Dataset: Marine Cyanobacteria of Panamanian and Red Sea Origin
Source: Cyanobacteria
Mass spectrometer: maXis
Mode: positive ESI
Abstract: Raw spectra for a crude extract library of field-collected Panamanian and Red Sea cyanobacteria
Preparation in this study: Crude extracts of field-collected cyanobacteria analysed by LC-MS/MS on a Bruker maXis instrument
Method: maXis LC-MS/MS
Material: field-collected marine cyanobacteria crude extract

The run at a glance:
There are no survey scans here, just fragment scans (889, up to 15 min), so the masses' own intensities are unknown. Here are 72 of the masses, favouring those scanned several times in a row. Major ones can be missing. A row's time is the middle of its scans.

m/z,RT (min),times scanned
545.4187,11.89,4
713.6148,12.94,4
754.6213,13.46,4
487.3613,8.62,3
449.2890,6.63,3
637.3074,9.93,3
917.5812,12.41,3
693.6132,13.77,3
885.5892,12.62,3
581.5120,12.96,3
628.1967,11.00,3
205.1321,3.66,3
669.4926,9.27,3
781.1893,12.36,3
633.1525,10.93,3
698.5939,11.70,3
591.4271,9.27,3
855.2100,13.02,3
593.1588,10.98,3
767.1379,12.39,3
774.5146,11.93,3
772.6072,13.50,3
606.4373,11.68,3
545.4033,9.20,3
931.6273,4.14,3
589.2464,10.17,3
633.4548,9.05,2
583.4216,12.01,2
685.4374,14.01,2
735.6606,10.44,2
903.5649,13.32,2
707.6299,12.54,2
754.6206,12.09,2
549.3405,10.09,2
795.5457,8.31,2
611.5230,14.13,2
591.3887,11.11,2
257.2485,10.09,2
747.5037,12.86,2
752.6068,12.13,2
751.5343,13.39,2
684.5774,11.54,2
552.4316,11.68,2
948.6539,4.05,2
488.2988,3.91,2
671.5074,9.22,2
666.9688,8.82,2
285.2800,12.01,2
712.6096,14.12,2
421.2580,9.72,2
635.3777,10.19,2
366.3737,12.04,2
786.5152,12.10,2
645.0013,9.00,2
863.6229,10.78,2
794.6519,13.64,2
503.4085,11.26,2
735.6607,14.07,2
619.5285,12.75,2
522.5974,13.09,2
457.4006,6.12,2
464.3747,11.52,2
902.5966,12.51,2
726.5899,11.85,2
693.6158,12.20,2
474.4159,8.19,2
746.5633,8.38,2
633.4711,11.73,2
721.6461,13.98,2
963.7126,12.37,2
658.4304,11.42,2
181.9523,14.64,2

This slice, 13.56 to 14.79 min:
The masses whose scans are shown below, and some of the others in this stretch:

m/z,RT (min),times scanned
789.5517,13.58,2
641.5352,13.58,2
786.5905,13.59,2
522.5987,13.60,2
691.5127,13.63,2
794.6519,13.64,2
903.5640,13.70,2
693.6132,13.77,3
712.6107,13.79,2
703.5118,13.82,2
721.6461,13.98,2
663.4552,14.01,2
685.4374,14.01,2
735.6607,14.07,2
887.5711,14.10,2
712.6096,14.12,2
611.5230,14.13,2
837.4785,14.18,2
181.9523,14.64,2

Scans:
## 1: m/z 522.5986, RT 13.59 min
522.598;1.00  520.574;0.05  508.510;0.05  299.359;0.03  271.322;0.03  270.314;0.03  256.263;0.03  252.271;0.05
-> Tentative composition C36H76N+.

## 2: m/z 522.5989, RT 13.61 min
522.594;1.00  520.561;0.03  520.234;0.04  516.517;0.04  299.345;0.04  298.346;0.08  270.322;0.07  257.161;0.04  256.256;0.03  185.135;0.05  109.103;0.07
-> Tentative composition C36H76N+.

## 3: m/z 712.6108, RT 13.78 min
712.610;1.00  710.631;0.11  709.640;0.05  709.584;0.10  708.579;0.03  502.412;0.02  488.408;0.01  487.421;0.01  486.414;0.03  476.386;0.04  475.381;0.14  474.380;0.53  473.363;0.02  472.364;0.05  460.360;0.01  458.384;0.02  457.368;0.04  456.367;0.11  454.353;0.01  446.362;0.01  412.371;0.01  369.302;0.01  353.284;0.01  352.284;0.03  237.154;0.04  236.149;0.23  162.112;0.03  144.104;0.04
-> Likely formula C42H81NO7 ([M+H]+, ion C42H82NO7+). Estimated probability 0.91. Likely class: Glycerolipids.
Fragment ions: 144.104 C7H14NO2+; 162.112 C7H16NO3+; 236.149 C10H22NO5+; 352.284 C21H38NO3+; 456.367 C26H50NO5+; 472.364 C26H50NO6+; 474.380 C26H52NO6+; 486.414 C28H56NO5+; 712.610 C42H82NO7+ (precursor)

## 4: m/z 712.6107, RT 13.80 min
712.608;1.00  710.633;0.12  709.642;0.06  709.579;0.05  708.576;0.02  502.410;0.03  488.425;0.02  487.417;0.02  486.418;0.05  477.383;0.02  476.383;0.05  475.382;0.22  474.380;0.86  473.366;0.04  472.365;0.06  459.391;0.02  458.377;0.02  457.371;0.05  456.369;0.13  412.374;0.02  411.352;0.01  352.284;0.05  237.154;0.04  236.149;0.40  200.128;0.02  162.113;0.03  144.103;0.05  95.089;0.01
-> Likely formula C42H81NO7 ([M+H]+, ion C42H82NO7+). Estimated probability 0.93. Likely class: Glycerolipids.
Fragment ions: 144.103 C7H14NO2+; 236.149 C10H22NO5+; 352.284 C21H38NO3+; 456.369 C26H50NO5+; 472.365 C26H50NO6+; 474.380 C26H52NO6+; 486.418 C28H56NO5+; 712.608 C42H82NO7+ (precursor)

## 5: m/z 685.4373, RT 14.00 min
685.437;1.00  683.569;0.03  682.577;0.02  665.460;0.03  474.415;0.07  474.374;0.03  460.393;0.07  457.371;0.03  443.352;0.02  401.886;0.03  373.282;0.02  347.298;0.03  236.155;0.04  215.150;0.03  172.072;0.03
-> Ion formula C42H63NaO4P+; adduct and structure open. This ion alone may not settle the call.

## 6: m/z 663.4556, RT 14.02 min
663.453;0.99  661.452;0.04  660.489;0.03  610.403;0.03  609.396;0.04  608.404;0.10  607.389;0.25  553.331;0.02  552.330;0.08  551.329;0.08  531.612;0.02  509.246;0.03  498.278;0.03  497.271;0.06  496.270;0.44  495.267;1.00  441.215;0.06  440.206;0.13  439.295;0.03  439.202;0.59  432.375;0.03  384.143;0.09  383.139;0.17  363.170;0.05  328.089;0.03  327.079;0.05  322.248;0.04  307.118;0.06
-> [M+H]+ of C42H63O4P, probably Tris(2,4-di-tert-butylphenyl)phosphate, CC(C)(C)c1ccc(OP(=O)(Oc2ccc(C(C)(C)C)cc2C(C)(C)C)Oc2ccc(C(C)(C)C)cc2C(C)(C)C)c(C(C)(C)C)c1. Estimated probability 0.73. Likely class: Organic phosphoric acids and derivatives.
Fragment ions: 383.139 C22H24O4P+; 439.202 C26H32O4P+; 441.215 C26H34O4P+; 495.267 C30H40O4P+; 551.329 C34H48O4P+; 607.389 C38H56O4P+ loss of C4H8
Ranked candidates for C42H63O4P [M+H]+: 73% Tris(2,4-di-tert-butylphenyl)phosphate, CC(C)(C)c1ccc(OP(=O)(Oc2ccc(C(C)(C)C)cc2C(C)(C)C)Oc2ccc(C(C)(C)C)cc2C(C)(C)C)c(C(C)(C)C)c1; 27% not listed

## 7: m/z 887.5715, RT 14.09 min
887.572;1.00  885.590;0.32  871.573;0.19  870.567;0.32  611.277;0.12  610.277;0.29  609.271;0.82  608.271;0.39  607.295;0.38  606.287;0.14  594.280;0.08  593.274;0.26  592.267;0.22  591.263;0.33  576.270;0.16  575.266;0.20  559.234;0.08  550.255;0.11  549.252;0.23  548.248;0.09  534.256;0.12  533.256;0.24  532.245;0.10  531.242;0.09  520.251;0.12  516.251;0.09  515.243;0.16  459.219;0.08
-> Tentative composition C55H75N4O6+. Estimated probability 0.58. Likely class: Tetrapyrroles and derivatives.
Fragment ions: 520.251 C34H34NO4+; 531.242 C33H31N4O3+; 533.256 C33H33N4O3+; 549.252 C33H33N4O4+; 559.234 C34H31N4O4+; 575.266 C35H35N4O4+; 576.270 C37H38NO5+; 591.263 C35H35N4O5+; 592.267 C37H38NO6+; 593.274 C35H37N4O5+; 594.280 C37H40NO6+; 606.287 C38H40NO6+; 607.295 C36H39N4O5+; 608.271 C36H38N3O6+; 609.271 C35H37N4O6+; 887.572 C55H75N4O6+ (precursor)
Ranked candidates for C55H74N4O6 [M+H]+: 15% Bacteriochlorophyll B, CC=C1c2cc3[nH]c4c(c3C)C(=O)C(C(=O)OC)c4c3nc(cc4[nH]c(cc(n2)C1C)c(C(C)=O)c4C)C(C)C3CCC(=O)OCC=C(C)CCCC(C)CCCC(C)CCCC(C)C; 4% C=Cc1c2[nH]c(c1C)C=C1NC(=C3c4[nH]c(c(C)c4C(=O)C3C(=O)OC)C=c3[nH]c(c(C=O)c3CC)=C2)C(CCC(=O)OCC=C(C)CCCC(C)CCCC(C)CCCC(C)C)C1C; 3% C=Cc1c(C)c2cc3nc(c4c5[nH]c(cc6nc(cc1[nH]2)C(CO)=C6CC)c(C)c5C(O)=C4C(=O)OC)C(CCC(=O)OCC=C(C)CCCC(C)CCCC(C)CCCC(C)C)C3C; 78% not listed

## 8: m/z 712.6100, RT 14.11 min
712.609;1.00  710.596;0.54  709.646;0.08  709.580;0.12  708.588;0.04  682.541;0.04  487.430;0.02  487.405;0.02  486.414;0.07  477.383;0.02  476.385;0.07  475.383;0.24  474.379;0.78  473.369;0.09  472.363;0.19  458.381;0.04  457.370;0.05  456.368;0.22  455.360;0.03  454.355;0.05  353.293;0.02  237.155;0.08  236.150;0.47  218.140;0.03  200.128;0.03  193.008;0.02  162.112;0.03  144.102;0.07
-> Likely formula C42H81NO7 ([M+H]+, ion C42H82NO7+). Estimated probability 0.96. Likely class: Glycerolipids.
Fragment ions: 144.102 C7H14NO2+; 162.112 C7H16NO3+; 236.150 C10H22NO5+; 454.355 C26H48NO5+; 456.368 C26H50NO5+; 458.381 C26H52NO5+; 472.363 C26H50NO6+; 474.379 C26H52NO6+; 486.414 C28H56NO5+; 712.609 C42H82NO7+ (precursor)

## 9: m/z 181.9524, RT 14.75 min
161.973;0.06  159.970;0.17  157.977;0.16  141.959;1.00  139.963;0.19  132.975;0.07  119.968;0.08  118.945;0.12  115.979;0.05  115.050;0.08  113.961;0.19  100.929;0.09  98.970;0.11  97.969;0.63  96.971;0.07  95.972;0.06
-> Reads as inorganic or metal-containing ion. Estimated probability 0.80.

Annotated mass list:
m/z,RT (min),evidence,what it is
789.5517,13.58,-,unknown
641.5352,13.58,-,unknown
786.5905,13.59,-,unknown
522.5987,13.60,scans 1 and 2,tentatively C36H76N+
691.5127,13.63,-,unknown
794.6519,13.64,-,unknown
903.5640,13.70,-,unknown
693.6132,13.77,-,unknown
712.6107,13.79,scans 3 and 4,probably C42H81NO7 [M+H]+
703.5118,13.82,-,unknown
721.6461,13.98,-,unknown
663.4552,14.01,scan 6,"likely Tris(2,4-di-tert-butylphenyl)phosphate, C42H63O4P [M+H]+, usually a lab contaminant"
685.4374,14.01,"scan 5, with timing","probably [M+Na]+ of the molecule that gives 663.4552 (likely Tris(2,4-di-tert-butylphenyl)phosphate), usually a lab contaminant"
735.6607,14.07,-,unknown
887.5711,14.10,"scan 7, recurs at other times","tentatively C55H75N4O6+ (perhaps background, or a peak's tail)"
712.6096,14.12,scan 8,probably C42H81NO7 [M+H]+
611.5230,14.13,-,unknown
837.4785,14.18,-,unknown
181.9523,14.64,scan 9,probably an inorganic or metal-containing ion

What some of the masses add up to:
- At 14.01 min, 2 masses probably come from one molecule, likely Tris(2,4-di-tert-butylphenyl)phosphate (C42H63O4P), usually a lab contaminant: 663.4552 [M+H]+ and 685.4374 [M+Na]+.